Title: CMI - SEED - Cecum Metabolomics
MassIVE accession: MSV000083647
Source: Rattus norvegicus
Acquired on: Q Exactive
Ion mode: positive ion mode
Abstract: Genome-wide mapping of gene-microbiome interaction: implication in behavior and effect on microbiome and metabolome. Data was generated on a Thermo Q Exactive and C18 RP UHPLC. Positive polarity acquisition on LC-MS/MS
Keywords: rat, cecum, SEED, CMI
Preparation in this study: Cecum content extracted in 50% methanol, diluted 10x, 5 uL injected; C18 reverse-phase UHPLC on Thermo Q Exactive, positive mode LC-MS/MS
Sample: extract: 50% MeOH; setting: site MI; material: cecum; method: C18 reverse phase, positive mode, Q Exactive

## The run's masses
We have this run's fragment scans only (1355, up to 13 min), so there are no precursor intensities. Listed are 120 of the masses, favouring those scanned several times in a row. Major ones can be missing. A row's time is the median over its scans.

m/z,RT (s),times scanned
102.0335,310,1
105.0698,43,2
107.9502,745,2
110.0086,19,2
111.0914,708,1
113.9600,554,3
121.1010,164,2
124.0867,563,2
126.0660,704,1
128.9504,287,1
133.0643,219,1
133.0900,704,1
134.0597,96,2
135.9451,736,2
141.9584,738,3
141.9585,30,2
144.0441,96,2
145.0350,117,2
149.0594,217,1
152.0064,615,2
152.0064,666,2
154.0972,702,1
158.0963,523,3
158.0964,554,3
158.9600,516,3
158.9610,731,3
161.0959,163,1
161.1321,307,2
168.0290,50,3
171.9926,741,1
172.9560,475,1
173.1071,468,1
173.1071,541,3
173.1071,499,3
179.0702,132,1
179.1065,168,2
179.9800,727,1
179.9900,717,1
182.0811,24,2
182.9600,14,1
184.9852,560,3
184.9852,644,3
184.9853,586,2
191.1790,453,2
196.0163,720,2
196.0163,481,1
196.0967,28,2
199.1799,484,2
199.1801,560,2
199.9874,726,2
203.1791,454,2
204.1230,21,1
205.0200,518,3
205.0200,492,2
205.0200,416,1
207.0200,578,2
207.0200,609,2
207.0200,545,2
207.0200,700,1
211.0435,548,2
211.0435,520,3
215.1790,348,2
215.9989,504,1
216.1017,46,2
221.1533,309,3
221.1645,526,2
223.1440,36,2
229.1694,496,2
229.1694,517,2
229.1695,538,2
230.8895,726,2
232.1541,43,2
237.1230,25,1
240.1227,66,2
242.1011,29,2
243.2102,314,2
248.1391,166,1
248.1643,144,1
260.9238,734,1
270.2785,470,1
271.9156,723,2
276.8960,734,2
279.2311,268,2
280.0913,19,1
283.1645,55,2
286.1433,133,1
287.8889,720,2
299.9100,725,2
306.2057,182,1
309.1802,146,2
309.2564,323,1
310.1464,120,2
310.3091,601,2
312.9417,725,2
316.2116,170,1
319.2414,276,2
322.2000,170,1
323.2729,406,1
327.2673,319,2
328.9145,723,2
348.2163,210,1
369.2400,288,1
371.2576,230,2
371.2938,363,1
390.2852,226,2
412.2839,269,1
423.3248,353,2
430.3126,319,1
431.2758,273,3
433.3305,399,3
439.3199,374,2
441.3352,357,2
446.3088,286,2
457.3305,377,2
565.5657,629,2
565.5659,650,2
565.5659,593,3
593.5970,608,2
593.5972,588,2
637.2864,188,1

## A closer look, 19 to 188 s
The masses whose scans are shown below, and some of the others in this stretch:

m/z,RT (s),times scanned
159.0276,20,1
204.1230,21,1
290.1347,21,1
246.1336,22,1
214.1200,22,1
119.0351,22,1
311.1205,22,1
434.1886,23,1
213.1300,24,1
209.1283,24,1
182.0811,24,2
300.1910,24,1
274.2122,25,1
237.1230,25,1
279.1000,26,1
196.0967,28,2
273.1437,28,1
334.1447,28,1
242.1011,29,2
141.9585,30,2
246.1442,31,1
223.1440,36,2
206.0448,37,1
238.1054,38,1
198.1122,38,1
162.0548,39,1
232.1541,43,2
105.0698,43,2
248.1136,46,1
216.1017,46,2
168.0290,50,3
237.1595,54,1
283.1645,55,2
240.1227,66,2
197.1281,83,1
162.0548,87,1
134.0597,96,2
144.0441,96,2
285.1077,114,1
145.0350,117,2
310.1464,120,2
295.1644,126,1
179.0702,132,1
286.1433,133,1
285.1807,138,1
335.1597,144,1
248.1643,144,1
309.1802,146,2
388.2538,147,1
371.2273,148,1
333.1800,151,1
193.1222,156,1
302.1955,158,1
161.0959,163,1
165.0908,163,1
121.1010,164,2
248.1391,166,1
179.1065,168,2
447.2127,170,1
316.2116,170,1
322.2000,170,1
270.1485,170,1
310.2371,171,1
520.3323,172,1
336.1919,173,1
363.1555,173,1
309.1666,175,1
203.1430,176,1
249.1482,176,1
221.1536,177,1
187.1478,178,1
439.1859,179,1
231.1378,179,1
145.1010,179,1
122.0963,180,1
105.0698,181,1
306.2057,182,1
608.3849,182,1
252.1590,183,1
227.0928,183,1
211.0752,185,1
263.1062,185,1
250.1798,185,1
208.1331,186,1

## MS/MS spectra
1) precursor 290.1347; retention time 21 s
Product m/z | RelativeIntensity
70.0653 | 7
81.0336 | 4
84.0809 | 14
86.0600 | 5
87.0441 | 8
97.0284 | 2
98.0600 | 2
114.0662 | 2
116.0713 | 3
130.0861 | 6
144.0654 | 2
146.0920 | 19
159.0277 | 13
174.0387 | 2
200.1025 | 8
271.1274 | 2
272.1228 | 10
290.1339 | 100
Ion formula probably C11H20N3O6+. A better scan would help confirm this. Confidence 0.86.
Peaks:
- 290.1339: C11H20N3O6+ precursor
- 272.1228: C11H18N3O5+
- 200.1025: C8H14N3O3+
- 174.0387: C6H8NO5+
- 159.0277: C6H7O5+
- 146.0920: C5H12N3O2+
- 144.0654: C6H10NO3+
- 130.0861: C6H12NO2+
- 116.0713: C5H10NO2+
- 114.0662: C4H8N3O+
- 98.0600: C5H8NO+
- 97.0284: C5H5O2+
- 87.0441: C4H7O2+
- 86.0600: C4H8NO+
- 84.0809: C5H10N+
- 81.0336: C5H5O+
- 70.0653: C4H8N+

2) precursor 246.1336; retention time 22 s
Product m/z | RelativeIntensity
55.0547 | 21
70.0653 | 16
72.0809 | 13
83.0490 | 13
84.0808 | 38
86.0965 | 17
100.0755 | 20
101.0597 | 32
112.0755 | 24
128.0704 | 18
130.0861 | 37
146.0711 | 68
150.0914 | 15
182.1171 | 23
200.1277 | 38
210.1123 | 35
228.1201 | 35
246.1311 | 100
Neutral losses: 2 H2O to 210.1123, CH2O2 to 200.1277, CH2O2 + H2O to 182.1171, C6H10O5 to 84.0808. Small ions: 146.0711 C8H8N3+, 130.0861 C6H12NO2+, 128.0704 C6H10NO2+, 112.0755 C6H10NO+, 101.0597 C5H9O2+, 100.0755 C5H10NO+, 86.0965 C5H12N+, 84.0808 C5H10N+, 83.0490 C5H7O+, 72.0809 C4H10N+, 70.0653 C4H8N+, 55.0547 C4H7+. Commonly read as 86.0965 (leucine or isoleucine immonium), 84.0808 (lysine or pipecolate immonium), 70.0653 (proline immonium), though other structures fit. No formula scored well. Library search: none.

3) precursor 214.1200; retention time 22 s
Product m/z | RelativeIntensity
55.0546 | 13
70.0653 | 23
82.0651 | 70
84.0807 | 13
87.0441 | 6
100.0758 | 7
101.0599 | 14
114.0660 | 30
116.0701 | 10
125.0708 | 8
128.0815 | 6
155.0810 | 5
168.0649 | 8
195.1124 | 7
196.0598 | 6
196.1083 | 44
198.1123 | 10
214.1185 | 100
Likely formula C9H15N3O3 ([M+H]+, ion C9H16N3O3+). Confidence 0.71.
Peaks:
- 214.1185: C9H16N3O3+ precursor
- 196.1083: C9H14N3O2+
- 168.0649: C8H10NO3+
- 155.0810: C7H11N2O2+
- 128.0815: C5H10N3O+
- 125.0708: C6H9N2O+
- 114.0660: C4H8N3O+
- 101.0599: C5H9O2+
- 100.0758: C5H10NO+
- 87.0441: C4H7O2+
- 84.0807: C5H10N+
- 82.0651: C5H8N+
- 70.0653: C4H8N+
- 55.0546: C4H7+

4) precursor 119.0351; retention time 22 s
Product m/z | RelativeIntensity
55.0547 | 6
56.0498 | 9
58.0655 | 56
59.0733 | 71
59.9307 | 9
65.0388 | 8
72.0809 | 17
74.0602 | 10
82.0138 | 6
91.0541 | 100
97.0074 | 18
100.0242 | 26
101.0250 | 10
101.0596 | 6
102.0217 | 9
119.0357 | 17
Composition C5H3N4+; not identified further. Another ion of the same compound would help confirm this.

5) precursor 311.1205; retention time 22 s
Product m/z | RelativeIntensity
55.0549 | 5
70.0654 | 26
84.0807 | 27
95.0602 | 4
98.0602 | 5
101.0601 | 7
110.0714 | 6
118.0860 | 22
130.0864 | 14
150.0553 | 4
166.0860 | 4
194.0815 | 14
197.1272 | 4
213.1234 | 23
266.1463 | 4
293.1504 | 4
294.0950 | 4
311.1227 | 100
Ion formula probably C12H20N2NaO6+. Another ion of the same compound would help confirm this. Confidence 0.74.
Peaks:
- 311.1227: C12H20N2NaO6+ precursor
- 294.0950: C12H17NNaO6+
- 213.1234: C10H17N2O3+
- 197.1272: C10H17N2O2+
- 194.0815: C10H12NO3+
- 166.0860: C9H12NO2+
- 150.0553: C8H8NO2+
- 130.0864: C6H12NO2+
- 118.0860: C5H12NO2+
- 101.0601: C5H9O2+
- 98.0602: C5H8NO+
- 95.0602: C5H7N2+
- 84.0807: C5H10N+
- 70.0654: C4H8N+
- 55.0549: C4H7+

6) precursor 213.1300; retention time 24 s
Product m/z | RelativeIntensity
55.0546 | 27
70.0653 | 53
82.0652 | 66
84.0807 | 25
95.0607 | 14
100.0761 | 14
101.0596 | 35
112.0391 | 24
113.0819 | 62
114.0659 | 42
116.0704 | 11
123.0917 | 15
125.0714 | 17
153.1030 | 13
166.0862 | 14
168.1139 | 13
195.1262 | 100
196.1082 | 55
Small ions: 116.0704 C5H10NO2+, 55.0546 C4H7+. No formula scored well. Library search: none.

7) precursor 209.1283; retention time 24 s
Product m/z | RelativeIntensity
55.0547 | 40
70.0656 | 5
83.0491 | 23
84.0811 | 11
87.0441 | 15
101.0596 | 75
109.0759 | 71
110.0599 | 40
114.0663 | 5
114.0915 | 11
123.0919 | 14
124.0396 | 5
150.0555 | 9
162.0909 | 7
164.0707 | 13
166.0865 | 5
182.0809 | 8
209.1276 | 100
Ion formula probably C11H17N2O2+. Confidence 0.84.
Peaks:
- 209.1276: C11H17N2O2+ precursor
- 166.0865: C9H12NO2+
- 164.0707: C9H10NO2+
- 162.0909: C10H12NO+
- 150.0555: C8H8NO2+
- 124.0396: C6H6NO2+
- 123.0919: C7H11N2+
- 114.0915: C6H12NO+
- 110.0599: C6H8NO+
- 109.0759: C6H9N2+
- 101.0596: C5H9O2+
- 87.0441: C4H7O2+
- 84.0811: C5H10N+
- 83.0491: C5H7O+
- 70.0656: C4H8N+
- 55.0547: C4H7+

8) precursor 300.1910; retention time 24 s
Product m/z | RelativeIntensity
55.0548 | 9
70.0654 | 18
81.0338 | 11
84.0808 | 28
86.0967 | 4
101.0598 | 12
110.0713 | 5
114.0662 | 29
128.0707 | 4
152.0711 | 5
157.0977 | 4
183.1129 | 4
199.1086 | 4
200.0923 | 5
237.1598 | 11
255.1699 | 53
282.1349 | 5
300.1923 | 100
Ion formula probably C14H26N3O4+. Another ion of the same compound would help confirm this. Confidence 0.72.
Peaks:
- 300.1923: C14H26N3O4+ precursor
- 255.1699: C13H23N2O3+
- 237.1598: C13H21N2O2+
- 200.0923: C9H14NO4+
- 183.1129: C9H15N2O2+
- 157.0977: C7H13N2O2+
- 152.0711: C8H10NO2+
- 128.0707: C6H10NO2+
- 114.0662: C4H8N3O+
- 110.0713: C5H8N3+
- 101.0598: C5H9O2+
- 86.0967: C5H12N+
- 84.0808: C5H10N+
- 81.0338: C5H5O+
- 70.0654: C4H8N+
- 55.0548: C4H7+

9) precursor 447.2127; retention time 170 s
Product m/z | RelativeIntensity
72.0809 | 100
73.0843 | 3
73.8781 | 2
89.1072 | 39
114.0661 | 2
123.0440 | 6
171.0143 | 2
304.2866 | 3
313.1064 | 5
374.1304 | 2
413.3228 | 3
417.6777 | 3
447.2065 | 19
Small ions: 123.0440 C7H7O2+, 89.1072 C4H13N2+, 72.0809 C4H10N+. Ranked ion formulas (unconfirmed): C23H31N2O7+, score 0.09. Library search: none.

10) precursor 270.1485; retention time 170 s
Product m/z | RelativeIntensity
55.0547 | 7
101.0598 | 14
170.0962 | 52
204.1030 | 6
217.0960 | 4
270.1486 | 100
Likely formula C17H20NO2 ([M]+, ion C17H20NO2+). Confidence 0.79.
Peaks:
- 270.1486: C17H20NO2+ precursor
- 170.0962: C12H12N+
- 101.0598: C5H9O2+
- 55.0547: C4H7+
Possible structures for C17H20NO2 [M]+ (probability):
- O=C(O)CCCC[n+]1ccc(Cc2ccccc2)cc1 (in silico) 0.09
- O=C(O)CCCC[n+]1cccc(Cc2ccccc2)c1 (in silico) 0.08
- something else 0.83

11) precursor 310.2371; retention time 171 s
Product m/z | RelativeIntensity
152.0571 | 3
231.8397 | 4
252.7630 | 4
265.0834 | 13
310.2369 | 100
Ion formula probably C18H32NO3+.

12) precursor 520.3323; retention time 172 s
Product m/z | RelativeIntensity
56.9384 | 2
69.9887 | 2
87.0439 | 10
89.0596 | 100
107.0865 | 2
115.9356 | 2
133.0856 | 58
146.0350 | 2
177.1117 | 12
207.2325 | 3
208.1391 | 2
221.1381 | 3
[M+NH4]+, C22H46O12, OCCOCCOCCOCCOCCOCCOCCOCCOCCOCCOCCO, undecaethylene glycol [level 2] A positional isomer or stereoisomer could give the same spectrum.
Peaks:
- 221.1381: C10H21O5+ (piece *CCOCCOCCOCCOCCO)
- 177.1117: C8H17O4+ (piece *CCOCCOCCOCCO)
- 133.0856: C6H13O3+ (piece *CCOCCOCCO)
- 89.0596: C4H9O2+ (piece *CCOCCO)
- 87.0439: C4H7O2+

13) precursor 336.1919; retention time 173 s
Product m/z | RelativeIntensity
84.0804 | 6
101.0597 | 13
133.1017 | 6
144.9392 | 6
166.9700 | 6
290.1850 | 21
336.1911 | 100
Ion formula probably C17H26N3O4+. A better scan would help confirm this. Confidence 0.75.
Peaks:
- 336.1911: C17H26N3O4+ precursor
- 290.1850: C16H24N3O2+
- 133.1017: C10H13+
- 101.0597: C5H9O2+
- 84.0804: C5H10N+

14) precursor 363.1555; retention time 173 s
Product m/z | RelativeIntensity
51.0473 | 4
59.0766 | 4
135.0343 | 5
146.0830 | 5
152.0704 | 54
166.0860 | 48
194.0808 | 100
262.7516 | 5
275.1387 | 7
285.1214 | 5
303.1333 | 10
Ion formula probably C18H23N2O6+. Confidence 0.50.
Peaks:
- 303.1333: C16H19N2O4+
- 275.1387: C15H19N2O3+
- 194.0808: C10H12NO3+
- 166.0860: C9H12NO2+
- 152.0704: C8H10NO2+

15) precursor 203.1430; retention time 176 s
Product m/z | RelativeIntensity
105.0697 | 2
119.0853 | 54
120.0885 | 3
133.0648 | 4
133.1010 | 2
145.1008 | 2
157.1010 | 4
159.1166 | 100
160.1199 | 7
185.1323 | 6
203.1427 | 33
Composition C14H19O+; not identified further. Possibly formed in the source. Confidence 0.99.
Peaks:
- 203.1427: C14H19O+ precursor
- 185.1323: C14H17+
- 159.1166: C12H15+
- 133.0648: C9H9O+
- 119.0853: C9H11+

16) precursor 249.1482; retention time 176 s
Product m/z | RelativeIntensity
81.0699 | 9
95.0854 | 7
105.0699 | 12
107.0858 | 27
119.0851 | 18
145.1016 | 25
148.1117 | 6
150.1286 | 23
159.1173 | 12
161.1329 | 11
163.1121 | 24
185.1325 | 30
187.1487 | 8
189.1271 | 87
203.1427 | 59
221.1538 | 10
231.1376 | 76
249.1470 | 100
Composition C15H21O3+; not identified further. Confidence 1.00.
Peaks:
- 249.1470: C15H21O3+ precursor
- 231.1376: C15H19O2+
- 221.1538: C14H21O2+
- 203.1427: C14H19O+
- 189.1271: C13H17O+
- 187.1487: C14H19+
- 185.1325: C14H17+
- 163.1121: C11H15O+
- 161.1329: C12H17+
- 159.1173: C12H15+
- 145.1016: C11H13+
- 119.0851: C9H11+
- 107.0858: C8H11+
- 105.0699: C8H9+
- 95.0854: C7H11+
- 81.0699: C6H9+

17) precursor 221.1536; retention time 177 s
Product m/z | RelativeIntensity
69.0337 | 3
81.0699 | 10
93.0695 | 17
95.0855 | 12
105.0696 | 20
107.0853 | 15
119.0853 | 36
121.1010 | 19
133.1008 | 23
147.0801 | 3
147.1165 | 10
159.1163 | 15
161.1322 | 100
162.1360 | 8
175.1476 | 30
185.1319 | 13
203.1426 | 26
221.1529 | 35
Likely formula C14H20O2 ([M+H]+, ion C14H21O2+). Confidence 0.85.
Peaks:
- 221.1529: C14H21O2+ precursor
- 203.1426: C14H19O+
- 185.1319: C14H17+
- 175.1476: C13H19+
- 161.1322: C12H17+
- 159.1163: C12H15+
- 147.1165: C11H15+
- 133.1008: C10H13+
- 121.1010: C9H13+
- 119.0853: C9H11+
- 107.0853: C8H11+
- 105.0696: C8H9+
- 95.0855: C7H11+
- 93.0695: C7H9+
- 81.0699: C6H9+

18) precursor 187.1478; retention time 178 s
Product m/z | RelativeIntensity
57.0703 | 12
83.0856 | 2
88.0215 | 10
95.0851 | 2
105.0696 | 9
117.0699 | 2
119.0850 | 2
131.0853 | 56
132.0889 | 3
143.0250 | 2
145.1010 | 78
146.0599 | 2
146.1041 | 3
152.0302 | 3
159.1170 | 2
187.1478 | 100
Composition C14H19+; not identified further. Confidence 1.00.
Peaks:
- 187.1478: C14H19+ precursor
- 145.1010: C11H13+
- 131.0853: C10H11+
- 105.0696: C8H9+
- 57.0703: C4H9+

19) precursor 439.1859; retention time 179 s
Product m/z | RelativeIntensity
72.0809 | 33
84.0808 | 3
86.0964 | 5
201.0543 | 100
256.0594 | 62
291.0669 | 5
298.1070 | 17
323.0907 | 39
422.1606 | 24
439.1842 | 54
Ion formula probably C24H27N2O6+. Confidence 0.88.
Peaks:
- 439.1842: C24H27N2O6+ precursor
- 422.1606: C24H24NO6+
- 323.0907: C19H15O5+
- 298.1070: C17H16NO4+
- 256.0594: C14H10NO4+
- 201.0543: C12H9O3+
- 86.0964: C5H12N+
- 72.0809: C4H10N+

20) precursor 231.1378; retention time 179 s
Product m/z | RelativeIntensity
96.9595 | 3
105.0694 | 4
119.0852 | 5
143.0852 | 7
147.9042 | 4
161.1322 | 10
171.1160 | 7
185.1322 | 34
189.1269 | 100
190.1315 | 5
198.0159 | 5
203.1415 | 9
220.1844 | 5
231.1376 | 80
Composition C15H19O2+; not identified further. Confidence 1.00.
Peaks:
- 231.1376: C15H19O2+ precursor
- 189.1269: C13H17O+
- 185.1322: C14H17+
- 171.1160: C13H15+
- 161.1322: C12H17+
- 143.0852: C11H11+
- 119.0852: C9H11+

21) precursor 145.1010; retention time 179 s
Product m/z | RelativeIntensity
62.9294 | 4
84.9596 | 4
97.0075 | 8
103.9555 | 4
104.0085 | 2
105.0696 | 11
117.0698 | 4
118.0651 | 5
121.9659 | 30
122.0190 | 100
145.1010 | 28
Composition C11H13+; not identified further. A better scan would help confirm this. Much of the strong signal is not assigned to this ion.

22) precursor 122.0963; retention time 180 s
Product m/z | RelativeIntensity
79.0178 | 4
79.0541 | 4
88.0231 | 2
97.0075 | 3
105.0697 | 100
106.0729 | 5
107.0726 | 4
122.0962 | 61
Composition C8H12N+; not identified further. Confidence 1.00.
Peaks:
- 122.0962: C8H12N+ precursor
- 105.0697: C8H9+

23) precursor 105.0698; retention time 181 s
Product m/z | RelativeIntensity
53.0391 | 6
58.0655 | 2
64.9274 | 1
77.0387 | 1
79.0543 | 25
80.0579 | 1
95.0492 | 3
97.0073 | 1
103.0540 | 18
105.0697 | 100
Composition C8H9+; not identified further. Confidence 1.00.
Peaks:
- 105.0697: C8H9+ precursor
- 79.0543: C6H7+
- 53.0391: C4H5+

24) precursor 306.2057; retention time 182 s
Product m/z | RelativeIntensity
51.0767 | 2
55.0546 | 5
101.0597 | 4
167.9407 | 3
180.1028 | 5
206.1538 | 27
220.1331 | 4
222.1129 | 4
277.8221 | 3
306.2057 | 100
Composition C18H28NO3+; not identified further. Confidence 0.97.
Peaks:
- 306.2057: C18H28NO3+ precursor
- 222.1129: C12H16NO3+
- 220.1331: C13H18NO2+
- 206.1538: C13H20NO+
- 101.0597: C5H9O2+
- 55.0546: C4H7+

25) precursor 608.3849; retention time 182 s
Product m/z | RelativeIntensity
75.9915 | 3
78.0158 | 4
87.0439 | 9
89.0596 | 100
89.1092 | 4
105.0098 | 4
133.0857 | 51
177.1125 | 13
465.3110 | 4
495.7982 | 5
Best structure, with high confidence: HO-PEG13-OH, OCCOCCOCCOCCOCCOCCOCCOCCOCCOCCOCCOCCOCCO (C26H54O14, [M+NH4]+). Confidence 0.96. Class: Organooxygen compounds.
Peaks:
- 177.1125: C8H17O4+ (piece *CCOCCOCCOCCO)
- 133.0857: C6H13O3+ (piece *CCOCCOCCO)
- 89.0596: C4H9O2+ (piece *CCOCCO)
- 87.0439: C4H7O2+
Possible structures for C26H54O14 [M+NH4]+ (probability):
- HO-PEG13-OH, OCCOCCOCCOCCOCCOCCOCCOCCOCCOCCOCCOCCOCCO 0.96
- something else 0.04

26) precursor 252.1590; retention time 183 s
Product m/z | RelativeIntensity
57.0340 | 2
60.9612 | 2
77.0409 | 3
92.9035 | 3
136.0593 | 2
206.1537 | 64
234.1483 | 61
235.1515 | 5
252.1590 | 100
Likely formula C14H21NO3 ([M+H]+, ion C14H22NO3+). Confidence 0.93.
Peaks:
- 252.1590: C14H22NO3+ precursor
- 234.1483: C14H20NO2+
- 206.1537: C13H20NO+
Possible structures for C14H21NO3 [M+H]+ (probability):
- CC(C)CC(NCCc1ccc(O)cc1)C(=O)O 0.10
- 8-(5-hydroxy-6-methyl-2-pyridinyl)octanoic acid, Cc1nc(CCCCCCCC(=O)O)ccc1O 0.06
- 2-[(2-hydroxy-2-phenylethyl)amino]-4-methylpentanoic acid, CC(C)CC(NCC(O)c1ccccc1)C(=O)O 0.05
- something else 0.79

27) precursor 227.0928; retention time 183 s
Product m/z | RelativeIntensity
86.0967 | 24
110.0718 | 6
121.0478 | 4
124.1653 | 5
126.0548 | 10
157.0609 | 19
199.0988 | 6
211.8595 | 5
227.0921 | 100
Neutral losses: CO to 199.0988. Small ions: 86.0967 C5H12N+. Commonly read as 86.0967 (leucine or isoleucine immonium), though other structures fit. No formula scored well. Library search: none.

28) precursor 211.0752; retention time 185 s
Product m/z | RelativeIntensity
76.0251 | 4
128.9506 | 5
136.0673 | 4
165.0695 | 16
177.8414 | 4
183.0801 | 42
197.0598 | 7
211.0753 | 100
Composition C14H11O2+; not identified further. Confidence 0.98.
Peaks:
- 211.0753: C14H11O2+ precursor
- 197.0598: C13H9O2+
- 183.0801: C13H11O+
- 165.0695: C13H9+

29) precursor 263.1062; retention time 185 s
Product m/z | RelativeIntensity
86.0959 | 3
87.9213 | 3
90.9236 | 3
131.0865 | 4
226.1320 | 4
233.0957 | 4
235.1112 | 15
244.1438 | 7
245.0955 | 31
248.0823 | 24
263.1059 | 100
Neutral losses: H2O to 245.0955, CO to 235.1112, CH2O to 233.0957. Small ions: 86.0959 C5H12N+. No formula scored well. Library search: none.

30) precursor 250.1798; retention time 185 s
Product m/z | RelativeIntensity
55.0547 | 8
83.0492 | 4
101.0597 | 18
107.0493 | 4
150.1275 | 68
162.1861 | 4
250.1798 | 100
Composition C15H24NO2+; not identified further. Confidence 1.00.
Peaks:
- 250.1798: C15H24NO2+ precursor
- 150.1275: C10H16N+
- 107.0493: C7H7O+
- 101.0597: C5H9O2+
- 83.0492: C5H7O+
- 55.0547: C4H7+

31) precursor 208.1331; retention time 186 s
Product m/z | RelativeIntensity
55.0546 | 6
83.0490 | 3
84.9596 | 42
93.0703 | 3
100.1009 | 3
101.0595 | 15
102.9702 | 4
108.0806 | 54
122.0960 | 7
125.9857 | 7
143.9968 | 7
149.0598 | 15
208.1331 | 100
Composition C12H18NO2+; not identified further. A better scan would help confirm this. Confidence 0.95.
Peaks:
- 208.1331: C12H18NO2+ precursor
- 149.0598: C9H9O2+
- 122.0960: C8H12N+
- 108.0806: C7H10N+
- 101.0595: C5H9O2+
- 93.0703: C7H9+
- 83.0490: C5H7O+
- 55.0546: C4H7+

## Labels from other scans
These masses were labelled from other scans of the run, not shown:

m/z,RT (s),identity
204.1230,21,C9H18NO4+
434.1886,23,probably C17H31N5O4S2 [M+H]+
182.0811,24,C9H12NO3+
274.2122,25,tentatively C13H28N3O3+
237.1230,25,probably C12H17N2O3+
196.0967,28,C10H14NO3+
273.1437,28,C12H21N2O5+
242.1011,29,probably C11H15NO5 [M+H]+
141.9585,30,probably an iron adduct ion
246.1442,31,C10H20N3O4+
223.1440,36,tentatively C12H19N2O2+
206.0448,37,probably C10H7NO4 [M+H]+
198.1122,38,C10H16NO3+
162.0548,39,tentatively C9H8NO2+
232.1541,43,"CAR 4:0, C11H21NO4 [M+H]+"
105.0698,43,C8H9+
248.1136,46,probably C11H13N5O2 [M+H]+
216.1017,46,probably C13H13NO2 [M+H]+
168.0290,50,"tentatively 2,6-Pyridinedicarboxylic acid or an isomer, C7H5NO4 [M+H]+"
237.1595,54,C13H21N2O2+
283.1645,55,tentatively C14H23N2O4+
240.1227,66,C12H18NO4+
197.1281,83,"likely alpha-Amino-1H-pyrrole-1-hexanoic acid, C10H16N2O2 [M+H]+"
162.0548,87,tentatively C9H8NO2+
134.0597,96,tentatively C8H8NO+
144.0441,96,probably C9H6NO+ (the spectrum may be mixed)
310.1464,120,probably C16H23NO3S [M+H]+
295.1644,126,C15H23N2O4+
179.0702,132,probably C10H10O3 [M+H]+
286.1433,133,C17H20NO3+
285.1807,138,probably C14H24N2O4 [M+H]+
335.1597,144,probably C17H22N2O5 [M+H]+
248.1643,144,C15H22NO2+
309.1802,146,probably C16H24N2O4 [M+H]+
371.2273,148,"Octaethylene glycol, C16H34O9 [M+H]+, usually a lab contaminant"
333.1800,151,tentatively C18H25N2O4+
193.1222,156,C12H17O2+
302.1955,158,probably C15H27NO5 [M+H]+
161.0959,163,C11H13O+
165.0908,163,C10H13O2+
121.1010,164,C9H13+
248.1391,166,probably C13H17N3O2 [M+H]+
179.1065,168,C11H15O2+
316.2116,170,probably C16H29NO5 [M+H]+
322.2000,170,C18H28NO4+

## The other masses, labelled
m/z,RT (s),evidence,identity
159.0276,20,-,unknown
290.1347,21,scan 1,tentatively C11H20N3O6+
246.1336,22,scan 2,unknown
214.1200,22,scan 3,probably C9H15N3O3 [M+H]+
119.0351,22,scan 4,probably C5H3N4+
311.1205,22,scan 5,tentatively C12H20N2NaO6+
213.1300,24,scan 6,unknown
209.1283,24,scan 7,tentatively C11H17N2O2+
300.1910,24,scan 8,tentatively C14H26N3O4+
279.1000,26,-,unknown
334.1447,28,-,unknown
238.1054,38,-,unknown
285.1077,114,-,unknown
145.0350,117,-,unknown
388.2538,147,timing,"probably [M+NH4]+ of the molecule that gives 371.2273 (Octaethylene glycol), usually a lab contaminant"
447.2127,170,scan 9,unknown
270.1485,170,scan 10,probably C17H20NO2 [M]+
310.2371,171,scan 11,tentatively C18H32NO3+
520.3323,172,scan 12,"putatively undecaethylene glycol, C22H46O12 [M+NH4]+, usually a lab contaminant"
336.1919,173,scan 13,tentatively C17H26N3O4+
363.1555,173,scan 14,tentatively C18H23N2O6+
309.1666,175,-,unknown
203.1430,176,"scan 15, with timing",probably [M+H-H2O]+ of the molecule that gives 221.1536 (C14H20O2)
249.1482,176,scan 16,C15H21O3+
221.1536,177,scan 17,probably C14H20O2 [M+H]+
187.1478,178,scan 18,C14H19+
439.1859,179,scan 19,tentatively C24H27N2O6+
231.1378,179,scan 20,C15H19O2+
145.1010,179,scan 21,probably C11H13+ (the spectrum may be mixed)
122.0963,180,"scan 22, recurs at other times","C8H12N+ (perhaps background, or a peak's tail)"
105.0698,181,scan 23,C8H9+
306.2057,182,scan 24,C18H28NO3+
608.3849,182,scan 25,"HO-PEG13-OH, C26H54O14 [M+NH4]+, usually a lab contaminant"
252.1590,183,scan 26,probably C14H21NO3 [M+H]+
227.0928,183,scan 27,unknown
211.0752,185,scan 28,C14H11O2+
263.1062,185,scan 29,unknown
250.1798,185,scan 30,C15H24NO2+
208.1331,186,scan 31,probably C12H18NO2+

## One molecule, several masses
- At 148 s, 2 masses probably come from one molecule, Octaethylene glycol (C16H34O9), usually a lab contaminant: 371.2273 [M+H]+ and 388.2538 [M+NH4]+.
- At 177 s, 2 masses probably come from one molecule, C14H20O2: 221.1536 [M+H]+ and 203.1430 [M+H-H2O]+.